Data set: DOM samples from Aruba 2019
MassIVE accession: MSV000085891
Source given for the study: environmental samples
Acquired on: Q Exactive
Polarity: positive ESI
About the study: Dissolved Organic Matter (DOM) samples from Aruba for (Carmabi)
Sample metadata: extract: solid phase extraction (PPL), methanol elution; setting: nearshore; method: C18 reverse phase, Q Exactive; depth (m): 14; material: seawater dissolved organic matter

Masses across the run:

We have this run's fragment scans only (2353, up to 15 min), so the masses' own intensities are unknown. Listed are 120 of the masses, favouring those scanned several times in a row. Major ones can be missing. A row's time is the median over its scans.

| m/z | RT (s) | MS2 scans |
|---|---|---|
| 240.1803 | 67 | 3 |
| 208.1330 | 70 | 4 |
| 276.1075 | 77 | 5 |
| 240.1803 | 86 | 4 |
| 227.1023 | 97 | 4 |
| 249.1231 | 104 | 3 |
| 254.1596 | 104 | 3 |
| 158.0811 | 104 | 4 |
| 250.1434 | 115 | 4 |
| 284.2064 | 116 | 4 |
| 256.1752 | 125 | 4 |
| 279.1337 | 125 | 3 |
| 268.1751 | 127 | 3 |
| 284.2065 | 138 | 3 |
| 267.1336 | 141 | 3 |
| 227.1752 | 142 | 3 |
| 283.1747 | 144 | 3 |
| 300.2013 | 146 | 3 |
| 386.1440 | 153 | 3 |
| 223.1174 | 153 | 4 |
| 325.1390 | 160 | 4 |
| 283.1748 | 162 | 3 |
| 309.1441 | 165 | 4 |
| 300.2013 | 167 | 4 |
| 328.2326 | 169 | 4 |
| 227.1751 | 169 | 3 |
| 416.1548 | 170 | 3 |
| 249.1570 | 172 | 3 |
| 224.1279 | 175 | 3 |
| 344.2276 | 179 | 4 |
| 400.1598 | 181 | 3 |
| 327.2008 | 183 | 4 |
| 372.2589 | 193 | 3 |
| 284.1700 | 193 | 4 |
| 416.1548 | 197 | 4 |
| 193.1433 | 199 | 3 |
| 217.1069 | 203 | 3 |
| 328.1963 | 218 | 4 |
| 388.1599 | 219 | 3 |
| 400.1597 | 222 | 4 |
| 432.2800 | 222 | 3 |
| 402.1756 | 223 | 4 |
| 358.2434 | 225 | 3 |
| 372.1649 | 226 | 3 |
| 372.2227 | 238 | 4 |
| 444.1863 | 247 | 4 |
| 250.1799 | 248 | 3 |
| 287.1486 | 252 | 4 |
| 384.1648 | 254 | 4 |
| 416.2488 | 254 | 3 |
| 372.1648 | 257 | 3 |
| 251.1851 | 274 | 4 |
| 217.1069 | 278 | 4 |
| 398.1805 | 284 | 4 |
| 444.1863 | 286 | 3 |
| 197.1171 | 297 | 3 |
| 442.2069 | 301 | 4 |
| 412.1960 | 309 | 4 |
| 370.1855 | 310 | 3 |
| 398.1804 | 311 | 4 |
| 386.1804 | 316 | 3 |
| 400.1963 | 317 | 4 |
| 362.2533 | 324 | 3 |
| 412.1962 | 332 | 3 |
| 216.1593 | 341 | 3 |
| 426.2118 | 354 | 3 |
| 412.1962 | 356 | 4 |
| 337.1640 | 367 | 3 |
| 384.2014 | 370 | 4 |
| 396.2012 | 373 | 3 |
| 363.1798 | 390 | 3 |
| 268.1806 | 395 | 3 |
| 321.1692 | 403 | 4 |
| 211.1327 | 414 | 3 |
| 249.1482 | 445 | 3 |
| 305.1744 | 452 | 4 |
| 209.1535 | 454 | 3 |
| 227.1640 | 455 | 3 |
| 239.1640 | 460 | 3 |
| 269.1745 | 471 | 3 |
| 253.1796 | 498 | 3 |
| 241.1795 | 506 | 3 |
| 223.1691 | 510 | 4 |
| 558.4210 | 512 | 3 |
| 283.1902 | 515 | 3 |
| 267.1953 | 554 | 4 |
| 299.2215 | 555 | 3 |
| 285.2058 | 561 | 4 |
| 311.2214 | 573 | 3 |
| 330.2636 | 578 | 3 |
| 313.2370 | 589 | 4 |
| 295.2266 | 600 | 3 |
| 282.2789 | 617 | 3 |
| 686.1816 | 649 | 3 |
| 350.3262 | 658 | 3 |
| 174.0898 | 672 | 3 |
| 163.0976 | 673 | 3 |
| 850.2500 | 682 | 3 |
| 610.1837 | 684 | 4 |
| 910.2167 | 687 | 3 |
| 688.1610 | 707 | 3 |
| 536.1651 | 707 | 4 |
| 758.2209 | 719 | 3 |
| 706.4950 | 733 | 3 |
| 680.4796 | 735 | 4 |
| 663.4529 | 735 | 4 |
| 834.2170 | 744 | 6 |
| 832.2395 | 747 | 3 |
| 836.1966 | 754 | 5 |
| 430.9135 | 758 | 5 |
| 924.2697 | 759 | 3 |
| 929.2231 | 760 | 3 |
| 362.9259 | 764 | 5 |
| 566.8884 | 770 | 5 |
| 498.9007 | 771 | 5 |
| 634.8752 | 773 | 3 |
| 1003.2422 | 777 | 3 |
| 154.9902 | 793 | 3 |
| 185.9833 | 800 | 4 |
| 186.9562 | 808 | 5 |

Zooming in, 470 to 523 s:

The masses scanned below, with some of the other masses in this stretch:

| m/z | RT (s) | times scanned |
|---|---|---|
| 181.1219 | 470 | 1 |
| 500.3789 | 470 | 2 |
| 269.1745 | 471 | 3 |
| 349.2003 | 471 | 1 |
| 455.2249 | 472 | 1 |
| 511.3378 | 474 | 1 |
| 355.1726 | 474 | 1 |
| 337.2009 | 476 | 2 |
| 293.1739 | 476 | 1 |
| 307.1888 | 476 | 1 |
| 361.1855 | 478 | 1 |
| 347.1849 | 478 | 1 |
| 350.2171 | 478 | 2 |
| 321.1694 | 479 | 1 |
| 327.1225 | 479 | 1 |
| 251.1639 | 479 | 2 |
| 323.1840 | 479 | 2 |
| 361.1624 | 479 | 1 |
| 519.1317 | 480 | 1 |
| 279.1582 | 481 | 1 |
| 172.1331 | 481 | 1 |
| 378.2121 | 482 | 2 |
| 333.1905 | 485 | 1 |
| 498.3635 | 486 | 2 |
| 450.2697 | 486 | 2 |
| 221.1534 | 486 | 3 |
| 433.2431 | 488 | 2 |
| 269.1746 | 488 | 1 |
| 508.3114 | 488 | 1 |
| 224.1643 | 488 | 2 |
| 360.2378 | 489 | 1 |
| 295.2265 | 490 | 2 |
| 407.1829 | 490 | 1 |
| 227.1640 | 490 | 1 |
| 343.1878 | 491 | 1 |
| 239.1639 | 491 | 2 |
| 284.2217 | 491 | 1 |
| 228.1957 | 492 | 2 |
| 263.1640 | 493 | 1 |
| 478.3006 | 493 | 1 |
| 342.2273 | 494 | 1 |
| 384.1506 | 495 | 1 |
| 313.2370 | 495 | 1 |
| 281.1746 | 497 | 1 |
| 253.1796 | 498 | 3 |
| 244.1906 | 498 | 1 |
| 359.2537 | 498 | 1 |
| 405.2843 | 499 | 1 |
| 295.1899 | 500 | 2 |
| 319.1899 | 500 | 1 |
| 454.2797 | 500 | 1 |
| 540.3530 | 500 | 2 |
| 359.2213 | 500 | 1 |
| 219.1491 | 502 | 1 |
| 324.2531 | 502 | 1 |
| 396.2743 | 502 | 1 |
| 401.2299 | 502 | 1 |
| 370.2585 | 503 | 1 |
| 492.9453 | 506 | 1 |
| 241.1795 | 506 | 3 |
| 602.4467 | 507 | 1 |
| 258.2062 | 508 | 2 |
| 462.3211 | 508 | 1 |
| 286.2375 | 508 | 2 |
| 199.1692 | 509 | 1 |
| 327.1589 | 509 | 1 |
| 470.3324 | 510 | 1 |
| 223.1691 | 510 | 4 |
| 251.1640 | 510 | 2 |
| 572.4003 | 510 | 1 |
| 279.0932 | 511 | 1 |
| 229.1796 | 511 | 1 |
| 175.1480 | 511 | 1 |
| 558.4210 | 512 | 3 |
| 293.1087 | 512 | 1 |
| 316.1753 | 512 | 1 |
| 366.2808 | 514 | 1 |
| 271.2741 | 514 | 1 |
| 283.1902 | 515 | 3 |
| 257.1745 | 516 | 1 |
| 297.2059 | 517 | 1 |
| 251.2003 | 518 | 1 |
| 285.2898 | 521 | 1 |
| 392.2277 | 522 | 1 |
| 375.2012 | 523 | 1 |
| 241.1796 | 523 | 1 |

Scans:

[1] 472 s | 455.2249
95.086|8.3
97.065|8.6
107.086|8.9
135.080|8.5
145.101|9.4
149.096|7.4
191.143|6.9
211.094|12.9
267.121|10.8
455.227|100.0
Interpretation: Best ion formula, uncertain: C21H36NaO9+. Estimated probability 0.60.
Peak assignments:
- 455.227 precursor
- 267.121 C12H20NaO5+
- 211.094 C9H16NaO4+
- 191.143 C13H19O+
- 149.096 C10H13O+
- 145.101 C11H13+
- 135.080 C9H11O+
- 107.086 C8H11+
- 97.065 C6H9O+
- 95.086 C7H11+

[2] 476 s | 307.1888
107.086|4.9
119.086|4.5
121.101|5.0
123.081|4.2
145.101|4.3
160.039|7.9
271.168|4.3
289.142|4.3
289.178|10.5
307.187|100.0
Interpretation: Neutral losses: H2O to 289.178, 2 H2O to 271.168. Small ions: 123.081 C8H11O+, 121.101 C9H13+, 119.086 C9H11+, 107.086 C8H11+. Formula: undetermined. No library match.

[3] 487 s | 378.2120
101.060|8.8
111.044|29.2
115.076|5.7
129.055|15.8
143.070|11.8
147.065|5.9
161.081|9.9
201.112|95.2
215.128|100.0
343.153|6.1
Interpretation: Ion C17H32NO8+, likely [M+NH4]+ of C17H28O8; structure open. Estimated probability 0.99.
Peak assignments:
- 215.128 C11H19O4+
- 201.112 C10H17O4+
- 161.081 C7H13O4+
- 147.065 C6H11O4+
- 143.070 C7H11O3+
- 129.055 C6H9O3+
- 115.076 C6H11O2+
- 111.044 C6H7O2+
- 101.060 C5H9O2+

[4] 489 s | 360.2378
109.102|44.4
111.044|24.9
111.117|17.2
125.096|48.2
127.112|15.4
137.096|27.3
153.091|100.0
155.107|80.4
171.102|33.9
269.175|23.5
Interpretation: Ion formula C18H34NO6+; adduct and structure open. Estimated probability 1.00.
Peak assignments:
- 269.175 C15H25O4+
- 171.102 C9H15O3+
- 155.107 C9H15O2+
- 153.091 C9H13O2+
- 137.096 C9H13O+
- 127.112 C8H15O+
- 125.096 C8H13O+
- 111.117 C8H15+
- 111.044 C6H7O2+
- 109.102 C8H13+

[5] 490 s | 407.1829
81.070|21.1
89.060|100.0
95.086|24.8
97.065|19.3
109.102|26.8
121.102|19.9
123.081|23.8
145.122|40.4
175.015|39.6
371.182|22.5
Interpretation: Best ion formula, uncertain: C20H32KO6+. Estimated probability 0.60.
Peak assignments:
- 175.015 C8H8KO2+
- 145.122 C8H17O2+
- 123.081 C8H11O+
- 121.102 C9H13+
- 109.102 C8H13+
- 97.065 C6H9O+
- 95.086 C7H11+
- 89.060 C4H9O2+
- 81.070 C6H9+

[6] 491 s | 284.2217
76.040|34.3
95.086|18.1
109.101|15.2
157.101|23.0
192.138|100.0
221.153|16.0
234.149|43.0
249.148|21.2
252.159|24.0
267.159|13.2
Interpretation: Best ion formula, uncertain: C16H30NO3+.

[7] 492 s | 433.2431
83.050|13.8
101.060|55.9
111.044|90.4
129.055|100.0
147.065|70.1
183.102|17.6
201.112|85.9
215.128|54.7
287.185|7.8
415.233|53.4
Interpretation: Ion formula C21H37O9+; adduct and structure open. Estimated probability 0.96.
Peak assignments:
- 415.233 C21H35O8+
- 287.185 C15H27O5+
- 215.128 C11H19O4+
- 201.112 C10H17O4+
- 183.102 C10H15O3+
- 147.065 C6H11O4+
- 129.055 C6H9O3+
- 111.044 C6H7O2+
- 101.060 C5H9O2+
- 83.050 C5H7O+

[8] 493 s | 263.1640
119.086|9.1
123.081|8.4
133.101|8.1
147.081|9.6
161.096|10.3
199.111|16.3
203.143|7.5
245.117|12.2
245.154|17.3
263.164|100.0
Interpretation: Ion formula C16H23O3+; adduct and structure open. Estimated probability 1.00.
Peak assignments:
- 263.164 precursor
- 245.154 C16H21O2+
- 203.143 C14H19O+
- 199.111 C14H15O+
- 161.096 C11H13O+
- 147.081 C10H11O+
- 133.101 C10H13+
- 123.081 C8H11O+
- 119.086 C9H11+

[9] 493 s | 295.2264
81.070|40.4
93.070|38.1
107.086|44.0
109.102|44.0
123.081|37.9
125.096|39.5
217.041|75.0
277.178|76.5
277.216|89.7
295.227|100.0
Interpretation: Ion formula C18H31O3+; adduct and structure open. Estimated probability 1.00.
Peak assignments:
- 295.227 precursor
- 277.216 C18H29O2+
- 125.096 C8H13O+
- 123.081 C8H11O+
- 109.102 C8H13+
- 107.086 C8H11+
- 93.070 C7H9+
- 81.070 C6H9+

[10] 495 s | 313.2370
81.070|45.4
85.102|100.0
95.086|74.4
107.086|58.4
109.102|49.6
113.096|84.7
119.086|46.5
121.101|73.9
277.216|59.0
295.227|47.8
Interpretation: Ion formula C18H33O4+; adduct and structure open. Estimated probability 0.99.
Peak assignments:
- 295.227 C18H31O3+
- 277.216 C18H29O2+
- 121.101 C9H13+
- 119.086 C9H11+
- 113.096 C7H13O+
- 109.102 C8H13+
- 107.086 C8H11+
- 95.086 C7H11+
- 85.102 C6H13+
- 81.070 C6H9+
Possible structures for C18H32O4 [M+H]+ (probability):
- 10,12-dioxooctadecanoic acid, CCCCCCC(=O)CC(=O)CCCCCCCCC(=O)O, p=13%
- other, p=87%

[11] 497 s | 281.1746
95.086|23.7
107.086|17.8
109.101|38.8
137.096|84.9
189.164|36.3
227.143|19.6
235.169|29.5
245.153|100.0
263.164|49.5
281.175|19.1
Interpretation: Ion formula C16H25O4+; adduct and structure open. Estimated probability 1.00.
Peak assignments:
- 281.175 precursor
- 263.164 C16H23O3+
- 245.153 C16H21O2+
- 235.169 C15H23O2+
- 227.143 C16H19O+
- 189.164 C14H21+
- 137.096 C9H13O+
- 109.101 C8H13+
- 107.086 C8H11+
- 95.086 C7H11+

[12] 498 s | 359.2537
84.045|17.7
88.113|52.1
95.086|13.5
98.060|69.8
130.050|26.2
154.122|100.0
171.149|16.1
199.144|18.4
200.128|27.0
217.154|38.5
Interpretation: Ion C18H35N2O5+, likely [M+H]+ of C18H34N2O5; structure open. Estimated probability 0.90. Class: Carboxylic acids and derivatives.
Peak assignments:
- 217.154 C10H21N2O3+
- 200.128 C10H18NO3+
- 199.144 C10H19N2O2+
- 171.149 C9H19N2O+
- 154.122 C9H16NO+
- 130.050 C5H8NO3+
- 98.060 C5H8NO+
- 95.086 C7H11+
- 88.113 C5H14N+
- 84.045 C4H6NO+

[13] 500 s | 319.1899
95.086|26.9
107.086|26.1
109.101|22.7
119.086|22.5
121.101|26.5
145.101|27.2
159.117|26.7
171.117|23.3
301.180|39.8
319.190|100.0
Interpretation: Ion formula C19H27O4+; adduct and structure open. Estimated probability 1.00.
Peak assignments:
- 319.190 precursor
- 301.180 C19H25O3+
- 171.117 C13H15+
- 159.117 C12H15+
- 145.101 C11H13+
- 121.101 C9H13+
- 119.086 C9H11+
- 109.101 C8H13+
- 107.086 C8H11+
- 95.086 C7H11+

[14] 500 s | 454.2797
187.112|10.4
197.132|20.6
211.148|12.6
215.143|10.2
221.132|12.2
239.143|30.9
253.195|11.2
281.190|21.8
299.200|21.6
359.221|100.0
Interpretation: Ion C24H40NO7+, likely [M+NH4]+ of C24H36O7; structure open. Estimated probability 0.99.
Peak assignments:
- 359.221 C22H31O4+
- 239.143 C17H19O+
- 221.132 C17H17+
- 215.143 C15H19O+
- 211.148 C16H19+
- 197.132 C15H17+
- 187.112 C13H15O+

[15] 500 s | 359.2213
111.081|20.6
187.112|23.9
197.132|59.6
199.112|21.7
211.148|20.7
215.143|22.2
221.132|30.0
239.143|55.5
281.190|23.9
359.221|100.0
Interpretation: Ion formula C22H31O4+; adduct and structure open. Estimated probability 1.00.
Peak assignments:
- 359.221 precursor
- 281.190 C20H25O+
- 239.143 C17H19O+
- 215.143 C15H19O+
- 211.148 C16H19+
- 199.112 C14H15O+
- 197.132 C15H17+
- 187.112 C13H15O+
- 111.081 C7H11O+

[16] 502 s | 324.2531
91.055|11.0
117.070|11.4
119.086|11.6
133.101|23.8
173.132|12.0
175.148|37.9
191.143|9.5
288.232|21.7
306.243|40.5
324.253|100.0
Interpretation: Ion C19H34NO3+, likely [M+H]+ of C19H33NO3; structure open. Estimated probability 0.88.
Peak assignments:
- 324.253 precursor
- 306.243 C19H32NO2+
- 288.232 C19H30NO+
- 191.143 C13H19O+
- 175.148 C13H19+
- 173.132 C13H17+
- 133.101 C10H13+
- 119.086 C9H11+
- 117.070 C9H9+
- 91.055 C7H7+

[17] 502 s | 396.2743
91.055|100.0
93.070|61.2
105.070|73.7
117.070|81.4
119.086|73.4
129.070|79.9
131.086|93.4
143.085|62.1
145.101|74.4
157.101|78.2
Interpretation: Ion C22H38NO5+, likely [M+NH4]+ of C22H34O5; structure open. Estimated probability 0.88.
Peak assignments:
- 157.101 C12H13+
- 145.101 C11H13+
- 143.085 C11H11+
- 131.086 C10H11+
- 129.070 C10H9+
- 119.086 C9H11+
- 117.070 C9H9+
- 105.070 C8H9+
- 93.070 C7H9+
- 91.055 C7H7+

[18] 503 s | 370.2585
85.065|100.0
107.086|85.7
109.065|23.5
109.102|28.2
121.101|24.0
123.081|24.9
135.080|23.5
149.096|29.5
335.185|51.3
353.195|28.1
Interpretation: Ion C20H36NO5+, likely [M+NH4]+ of C20H32O5; structure open. Estimated probability 0.95.
Peak assignments:
- 149.096 C10H13O+
- 135.080 C9H11O+
- 123.081 C8H11O+
- 121.101 C9H13+
- 109.102 C8H13+
- 109.065 C7H9O+
- 107.086 C8H11+
- 85.065 C5H9O+

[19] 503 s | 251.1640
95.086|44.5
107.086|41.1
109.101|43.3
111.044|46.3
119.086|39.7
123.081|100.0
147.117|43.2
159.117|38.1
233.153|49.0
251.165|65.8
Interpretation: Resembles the [M+H-H2O]+ spectrum of 5-hydroxyculmorin (CC1(C)C(O)CCC2(C)C3C(O)CC2(C)C(O)C31, m/z 237.1849); the precursor differs by +O -H2. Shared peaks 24, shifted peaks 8. That gives C15H23O3+. The formula is firmer than the structure.
Peak assignments:
- 251.165 precursor
- 233.153 C15H21O2+
- 159.117 C12H15+
- 147.117 C11H15+
- 123.081 C8H11O+
- 119.086 C9H11+
- 111.044 C6H7O2+
- 109.101 C8H13+
- 107.086 C8H11+
- 95.086 C7H11+

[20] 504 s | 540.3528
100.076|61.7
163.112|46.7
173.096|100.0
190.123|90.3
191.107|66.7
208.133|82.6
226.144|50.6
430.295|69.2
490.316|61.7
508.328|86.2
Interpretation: Ion formula C29H50NO8+; adduct and structure open. Estimated probability 0.99.
Peak assignments:
- 508.328 C28H46NO7+
- 490.316 C28H44NO6+
- 430.295 C26H40NO4+
- 226.144 C12H20NO3+
- 208.133 C12H18NO2+
- 191.107 C12H15O2+
- 190.123 C12H16NO+
- 173.096 C12H13O+
- 163.112 C11H15O+
- 100.076 C5H10NO+

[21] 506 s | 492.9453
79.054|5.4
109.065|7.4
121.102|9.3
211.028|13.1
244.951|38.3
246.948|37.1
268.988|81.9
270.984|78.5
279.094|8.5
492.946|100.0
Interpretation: Small ions: 121.102 C9H13+, 109.065 C7H9O+, 79.054 C6H7+. Formula: undetermined. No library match.

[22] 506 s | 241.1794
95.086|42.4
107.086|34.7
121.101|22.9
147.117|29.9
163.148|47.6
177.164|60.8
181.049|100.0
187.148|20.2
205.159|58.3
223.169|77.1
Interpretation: Ion C14H25O3+, likely [M+H]+ of C14H24O3; structure open. Estimated probability 0.92.
Peak assignments:
- 223.169 C14H23O2+
- 205.159 C14H21O+
- 187.148 C14H19+
- 177.164 C13H21+
- 163.148 C12H19+
- 147.117 C11H15+
- 121.101 C9H13+
- 107.086 C8H11+
- 95.086 C7H11+

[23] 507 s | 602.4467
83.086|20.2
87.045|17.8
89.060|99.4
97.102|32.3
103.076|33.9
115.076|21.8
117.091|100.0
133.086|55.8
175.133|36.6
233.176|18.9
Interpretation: Ion C29H64NO11+, likely [M+NH4]+ of C29H60O11; structure open. Estimated probability 0.95.
Peak assignments:
- 233.176 C12H25O4+
- 175.133 C9H19O3+
- 133.086 C6H13O3+
- 117.091 C6H13O2+
- 115.076 C6H11O2+
- 103.076 C5H11O2+
- 97.102 C7H13+
- 89.060 C4H9O2+
- 87.045 C4H7O2+
- 83.086 C6H11+
Possible structures for C29H60O11 [M+NH4]+ (probability):
- CCCCCCCCCCCCC(OO)OCCOCCOCCOCCOCCOCCOCCOCCO, p=6%
- OCCCCCCCCCCCOCCOCCOCCOCCOCCOCCOCCOCCOCCO (in silico), p=5%
- CCCCCCCCCC(O)COCCOCCOCCOCCOCCOCCOCCOCCOCCO, p=5%
- other, p=84%

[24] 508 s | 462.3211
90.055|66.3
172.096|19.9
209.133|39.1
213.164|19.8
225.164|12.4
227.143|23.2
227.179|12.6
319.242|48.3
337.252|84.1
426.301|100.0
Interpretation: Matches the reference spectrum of Ala-CA. Formula C27H45NO6, ion [M+H-H2O]+, structure CC12CCC(O)CC1CC(O)C1C2CC(O)C2(C)C(C(C)CCC(=O)NC(C)C(=O)O)CCC12. A positional isomer or stereoisomer could give the same spectrum.
Peak assignments:
- 426.301 C27H40NO3+
- 337.252 C24H33O+
- 319.242 C24H31+
- 227.143 C16H19O+
- 225.164 C17H21+
- 213.164 C16H21+
- 209.133 C16H17+
- 172.096 C8H14NO3+ (piece *C(C)CCC(=O)NC(C)C(=O)O)
- 90.055 C3H8NO2+

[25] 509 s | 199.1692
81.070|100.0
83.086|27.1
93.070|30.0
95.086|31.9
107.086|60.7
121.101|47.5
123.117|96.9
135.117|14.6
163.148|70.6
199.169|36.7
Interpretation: Ion formula C12H23O2+; adduct and structure open. Estimated probability 1.00.
Peak assignments:
- 199.169 precursor
- 163.148 C12H19+
- 135.117 C10H15+
- 123.117 C9H15+
- 121.101 C9H13+
- 107.086 C8H11+
- 95.086 C7H11+
- 93.070 C7H9+
- 83.086 C6H11+
- 81.070 C6H9+

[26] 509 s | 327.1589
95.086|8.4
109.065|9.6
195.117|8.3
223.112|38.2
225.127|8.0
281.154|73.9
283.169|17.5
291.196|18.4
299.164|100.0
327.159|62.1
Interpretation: Ion formula C20H23O4+; adduct and structure open. Estimated probability 1.00.
Peak assignments:
- 327.159 precursor
- 299.164 C19H23O3+
- 283.169 C19H23O2+
- 281.154 C19H21O2+
- 225.127 C16H17O+
- 223.112 C16H15O+
- 195.117 C15H15+
- 109.065 C7H9O+
- 95.086 C7H11+

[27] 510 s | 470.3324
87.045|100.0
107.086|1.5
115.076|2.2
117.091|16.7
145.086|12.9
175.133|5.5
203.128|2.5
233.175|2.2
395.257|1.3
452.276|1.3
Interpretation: Ion C22H48NO9+, likely [M+NH4]+ of C22H44O9; structure open. Estimated probability 0.97.
Peak assignments:
- 175.133 C9H19O3+
- 145.086 C7H13O3+
- 117.091 C6H13O2+
- 87.045 C4H7O2+

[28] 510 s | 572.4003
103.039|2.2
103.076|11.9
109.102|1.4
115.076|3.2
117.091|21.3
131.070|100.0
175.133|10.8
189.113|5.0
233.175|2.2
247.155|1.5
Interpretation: Ion C27H58NO11+, likely [M+NH4]+ of C27H54O11; structure open. Estimated probability 0.99. Class: Organooxygen compounds.
Peak assignments:
- 189.113 C9H17O4+
- 175.133 C9H19O3+
- 131.070 C6H11O3+
- 117.091 C6H13O2+
- 103.076 C5H11O2+
Possible structures for C27H54O11 [M+NH4]+ (probability):
- CC(O)COC(C)COC(C)COC(C)COC(C)COC(C)COC(C)COC(C)COC(C)C(=O)O (in silico), p=21%
- CC(O)COC(C)COC(C)COC(C)C(=O)OC(C)COC(C)COC(C)COC(C)COC(C)CO, p=6%
- CC(O)COC(C)COC(C)COC(C)COC(C)COC(C)COC(C)COC(C)COCCC(=O)O, p=4%
- other, p=69%

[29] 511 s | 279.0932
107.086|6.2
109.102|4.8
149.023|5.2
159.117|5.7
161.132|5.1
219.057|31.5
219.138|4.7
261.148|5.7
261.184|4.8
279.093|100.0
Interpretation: Best ion formula, uncertain: C18H16OP+.

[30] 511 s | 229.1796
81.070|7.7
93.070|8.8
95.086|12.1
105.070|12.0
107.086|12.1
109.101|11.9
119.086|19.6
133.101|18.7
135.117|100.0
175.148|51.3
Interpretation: Ion C13H25O3+, likely [M+H]+ of C13H24O3; structure open. Estimated probability 0.94.
Peak assignments:
- 175.148 C13H19+
- 135.117 C10H15+
- 133.101 C10H13+
- 119.086 C9H11+
- 109.101 C8H13+
- 107.086 C8H11+
- 105.070 C8H9+
- 95.086 C7H11+
- 93.070 C7H9+
- 81.070 C6H9+

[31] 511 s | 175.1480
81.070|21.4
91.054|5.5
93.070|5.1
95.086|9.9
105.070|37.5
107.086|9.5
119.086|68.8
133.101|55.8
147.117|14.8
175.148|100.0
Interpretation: Ion formula C13H19+; adduct and structure open. Estimated probability 1.00.
Peak assignments:
- 175.148 precursor
- 147.117 C11H15+
- 133.101 C10H13+
- 119.086 C9H11+
- 107.086 C8H11+
- 105.070 C8H9+
- 95.086 C7H11+
- 93.070 C7H9+
- 91.054 C7H7+
- 81.070 C6H9+
Possible structures for C13H20O [M+H-H2O]+ (probability):
- 2,5,5-trimethyl-1,3,6,7-tetrahydronaphthalen-2-ol, CC1(O)CC=C2C(=CCCC2(C)C)C1, p=12%
- CC1=CC2=CC(O)CC(C)(C)C2CC1 (in silico), p=3%
- other, p=85%

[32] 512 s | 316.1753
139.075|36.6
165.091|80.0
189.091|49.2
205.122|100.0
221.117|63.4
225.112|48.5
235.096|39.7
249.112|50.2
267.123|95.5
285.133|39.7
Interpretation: Ion C15H26NO6+, likely [M+NH4]+ of C15H22O6; structure open. Estimated probability 0.99.
Peak assignments:
- 285.133 C14H21O6+
- 267.123 C14H19O5+
- 249.112 C14H17O4+
- 235.096 C13H15O4+
- 225.112 C12H17O4+
- 221.117 C13H17O3+
- 205.122 C13H17O2+
- 189.091 C12H13O2+
- 165.091 C10H13O2+
- 139.075 C8H11O2+

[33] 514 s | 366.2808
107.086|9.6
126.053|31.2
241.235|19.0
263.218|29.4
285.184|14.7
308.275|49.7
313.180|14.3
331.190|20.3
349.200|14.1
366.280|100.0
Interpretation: Small ions: 107.086 C8H11+. Formula: undetermined. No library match.

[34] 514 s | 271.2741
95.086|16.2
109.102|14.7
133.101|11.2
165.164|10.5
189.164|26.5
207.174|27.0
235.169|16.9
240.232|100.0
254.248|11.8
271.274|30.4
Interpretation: Ion C16H35N2O+, likely [M+H]+ of C16H34N2O; structure open. Estimated probability 0.95.
Peak assignments:
- 271.274 precursor
- 254.248 C16H32NO+
- 240.232 C15H30NO+
- 133.101 C10H13+
- 109.102 C8H13+
- 95.086 C7H11+

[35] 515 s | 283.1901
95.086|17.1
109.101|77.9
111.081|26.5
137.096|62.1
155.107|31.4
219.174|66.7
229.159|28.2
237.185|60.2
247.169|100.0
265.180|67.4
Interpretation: Ion formula C16H27O4+; adduct and structure open. Estimated probability 0.99.
Peak assignments:
- 265.180 C16H25O3+
- 247.169 C16H23O2+
- 237.185 C15H25O2+
- 229.159 C16H21O+
- 219.174 C15H23O+
- 155.107 C9H15O2+
- 137.096 C9H13O+
- 111.081 C7H11O+
- 109.101 C8H13+
- 95.086 C7H11+

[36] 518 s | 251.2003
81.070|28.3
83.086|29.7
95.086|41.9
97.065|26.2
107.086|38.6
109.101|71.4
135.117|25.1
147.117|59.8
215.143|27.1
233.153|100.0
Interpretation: Ion formula C16H27O2+; adduct and structure open. Estimated probability 1.00.
Peak assignments:
- 147.117 C11H15+
- 135.117 C10H15+
- 109.101 C8H13+
- 107.086 C8H11+
- 97.065 C6H9O+
- 95.086 C7H11+
- 83.086 C6H11+
- 81.070 C6H9+

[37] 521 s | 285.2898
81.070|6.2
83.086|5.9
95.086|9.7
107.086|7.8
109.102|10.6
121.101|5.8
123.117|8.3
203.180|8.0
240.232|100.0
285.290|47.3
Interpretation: Likely N-[3-(Dimethylamino)propyl]dodecanamide, CCCCCCCCCCCC(=O)NCCCN(C)C or a close isomer (C17H36N2O, [M+H]+). Estimated probability 0.72.
Peak assignments:
- 285.290 precursor
- 240.232 C15H30NO+
- 123.117 C9H15+
- 121.101 C9H13+
- 109.102 C8H13+
- 107.086 C8H11+
- 95.086 C7H11+
- 83.086 C6H11+
- 81.070 C6H9+

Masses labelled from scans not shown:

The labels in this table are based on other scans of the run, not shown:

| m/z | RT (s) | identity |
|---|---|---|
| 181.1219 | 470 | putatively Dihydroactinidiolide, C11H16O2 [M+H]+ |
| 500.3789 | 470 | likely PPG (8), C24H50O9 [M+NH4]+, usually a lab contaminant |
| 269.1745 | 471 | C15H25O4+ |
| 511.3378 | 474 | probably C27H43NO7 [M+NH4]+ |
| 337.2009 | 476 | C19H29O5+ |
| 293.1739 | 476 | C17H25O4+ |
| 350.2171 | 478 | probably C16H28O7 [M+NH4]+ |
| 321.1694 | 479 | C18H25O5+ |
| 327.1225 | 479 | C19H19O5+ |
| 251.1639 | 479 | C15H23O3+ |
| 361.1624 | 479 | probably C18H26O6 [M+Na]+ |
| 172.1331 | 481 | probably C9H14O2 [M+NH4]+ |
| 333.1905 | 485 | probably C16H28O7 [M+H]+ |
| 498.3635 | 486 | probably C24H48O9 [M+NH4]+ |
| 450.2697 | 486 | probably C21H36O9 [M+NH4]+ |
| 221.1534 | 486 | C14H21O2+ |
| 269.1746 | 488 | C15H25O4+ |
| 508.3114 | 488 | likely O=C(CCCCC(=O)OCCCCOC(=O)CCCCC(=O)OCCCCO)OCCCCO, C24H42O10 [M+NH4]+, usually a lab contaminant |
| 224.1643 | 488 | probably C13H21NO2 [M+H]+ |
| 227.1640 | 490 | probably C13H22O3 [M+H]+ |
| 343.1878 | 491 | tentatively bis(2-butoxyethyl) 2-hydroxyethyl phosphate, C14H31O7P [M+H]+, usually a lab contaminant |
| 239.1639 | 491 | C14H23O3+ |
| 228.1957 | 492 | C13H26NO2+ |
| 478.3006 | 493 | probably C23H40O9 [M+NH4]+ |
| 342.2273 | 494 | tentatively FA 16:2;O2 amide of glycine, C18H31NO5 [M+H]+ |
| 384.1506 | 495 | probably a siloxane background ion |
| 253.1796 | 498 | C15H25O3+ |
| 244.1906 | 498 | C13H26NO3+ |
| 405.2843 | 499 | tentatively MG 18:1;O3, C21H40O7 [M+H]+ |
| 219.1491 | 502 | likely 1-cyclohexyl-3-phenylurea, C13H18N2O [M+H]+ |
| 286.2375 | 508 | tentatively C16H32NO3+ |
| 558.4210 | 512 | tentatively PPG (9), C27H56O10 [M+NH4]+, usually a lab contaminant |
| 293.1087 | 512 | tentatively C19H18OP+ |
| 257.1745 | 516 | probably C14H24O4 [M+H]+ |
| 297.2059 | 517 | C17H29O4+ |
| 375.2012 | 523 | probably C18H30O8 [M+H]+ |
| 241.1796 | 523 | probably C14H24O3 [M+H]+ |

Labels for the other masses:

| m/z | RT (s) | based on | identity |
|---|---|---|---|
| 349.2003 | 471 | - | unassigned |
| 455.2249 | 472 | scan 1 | tentatively C21H36NaO9+ |
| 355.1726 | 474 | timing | probably [M+Na]+ of the molecule that gives 350.2171 (C16H28O7) |
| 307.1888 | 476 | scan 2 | unassigned |
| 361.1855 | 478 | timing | probably [M+H]+ of the molecule that gives 378.2121 (C17H28O8) |
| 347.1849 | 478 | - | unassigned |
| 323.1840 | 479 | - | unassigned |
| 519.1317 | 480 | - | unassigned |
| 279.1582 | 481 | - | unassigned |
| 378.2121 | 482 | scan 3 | probably C17H28O8 [M+NH4]+ |
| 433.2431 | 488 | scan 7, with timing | probably [M+H]+ of the molecule that gives 450.2697 (C21H36O9) |
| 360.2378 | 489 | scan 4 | C18H34NO6+ |
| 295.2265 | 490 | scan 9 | C18H31O3+ |
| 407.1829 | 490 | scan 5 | tentatively C20H32KO6+ |
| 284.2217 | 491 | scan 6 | tentatively C16H30NO3+ |
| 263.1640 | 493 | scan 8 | C16H23O3+ |
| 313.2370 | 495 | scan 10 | C18H33O4+ |
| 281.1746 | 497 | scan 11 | C16H25O4+ |
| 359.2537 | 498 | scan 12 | probably C18H34N2O5 [M+H]+ |
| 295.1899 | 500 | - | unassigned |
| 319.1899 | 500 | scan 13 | C19H27O4+ |
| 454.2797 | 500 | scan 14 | probably C24H36O7 [M+NH4]+ |
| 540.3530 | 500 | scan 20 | C29H50NO8+ |
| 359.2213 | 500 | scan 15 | C22H31O4+ |
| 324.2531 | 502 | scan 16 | probably C19H33NO3 [M+H]+ |
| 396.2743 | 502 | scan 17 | probably C22H34O5 [M+NH4]+ |
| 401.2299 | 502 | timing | probably [M+Na]+ of the molecule that gives 396.2743 (C22H34O5) |
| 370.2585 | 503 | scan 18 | probably C20H32O5 [M+NH4]+ |
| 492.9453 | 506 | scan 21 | unassigned |
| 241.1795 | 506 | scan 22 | probably C14H24O3 [M+H]+ |
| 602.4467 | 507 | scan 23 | probably C29H60O11 [M+NH4]+ |
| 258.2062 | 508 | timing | probably [M+NH4]+ of the molecule that gives 241.1795 (C14H24O3) |
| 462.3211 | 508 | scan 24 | putatively Ala-CA, C27H45NO6 [M+H-H2O]+ |
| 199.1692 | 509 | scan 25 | C12H23O2+ |
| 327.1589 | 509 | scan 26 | C20H23O4+ |
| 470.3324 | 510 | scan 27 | probably C22H44O9 [M+NH4]+ |
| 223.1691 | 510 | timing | probably [M+H-H2O]+ of the molecule that gives 241.1795 (C14H24O3) |
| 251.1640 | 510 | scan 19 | C15H23O3+ |
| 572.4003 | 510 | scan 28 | probably C27H54O11 [M+NH4]+ |
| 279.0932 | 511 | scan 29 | tentatively C18H16OP+ |
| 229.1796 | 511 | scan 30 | probably C13H24O3 [M+H]+ |
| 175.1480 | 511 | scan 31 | C13H19+ |
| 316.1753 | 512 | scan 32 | probably C15H22O6 [M+NH4]+ |
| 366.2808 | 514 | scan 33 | unassigned |
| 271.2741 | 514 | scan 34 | probably C16H34N2O [M+H]+ |
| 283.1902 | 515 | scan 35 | C16H27O4+ |
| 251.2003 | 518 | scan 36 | C16H27O2+ |
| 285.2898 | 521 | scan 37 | likely N-[3-(Dimethylamino)propyl]dodecanamide or an isomer, C17H36N2O [M+H]+, usually a lab contaminant |
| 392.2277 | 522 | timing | probably [M+NH4]+ of the molecule that gives 375.2012 (C18H30O8) |

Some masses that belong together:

- At 478 s, 2 masses probably come from one molecule, C16H28O7: 350.2171 [M+NH4]+ and 355.1726 [M+Na]+.
- At 482 s, 2 masses probably come from one molecule, C17H28O8: 378.2121 [M+NH4]+ and 361.1855 [M+H]+.
- At 486 s, 2 masses probably come from one molecule, C21H36O9: 450.2697 [M+NH4]+ and 433.2431 [M+H]+.
- At 502 s, 2 masses probably come from one molecule, C22H34O5: 396.2743 [M+NH4]+ and 401.2299 [M+Na]+.
- At 506 s, 3 masses probably come from one molecule, C14H24O3: 241.1795 [M+H]+, 258.2062 [M+NH4]+ and 223.1691 [M+H-H2O]+.
- At 523 s, 2 masses probably come from one molecule, C18H30O8: 375.2012 [M+H]+ and 392.2277 [M+NH4]+.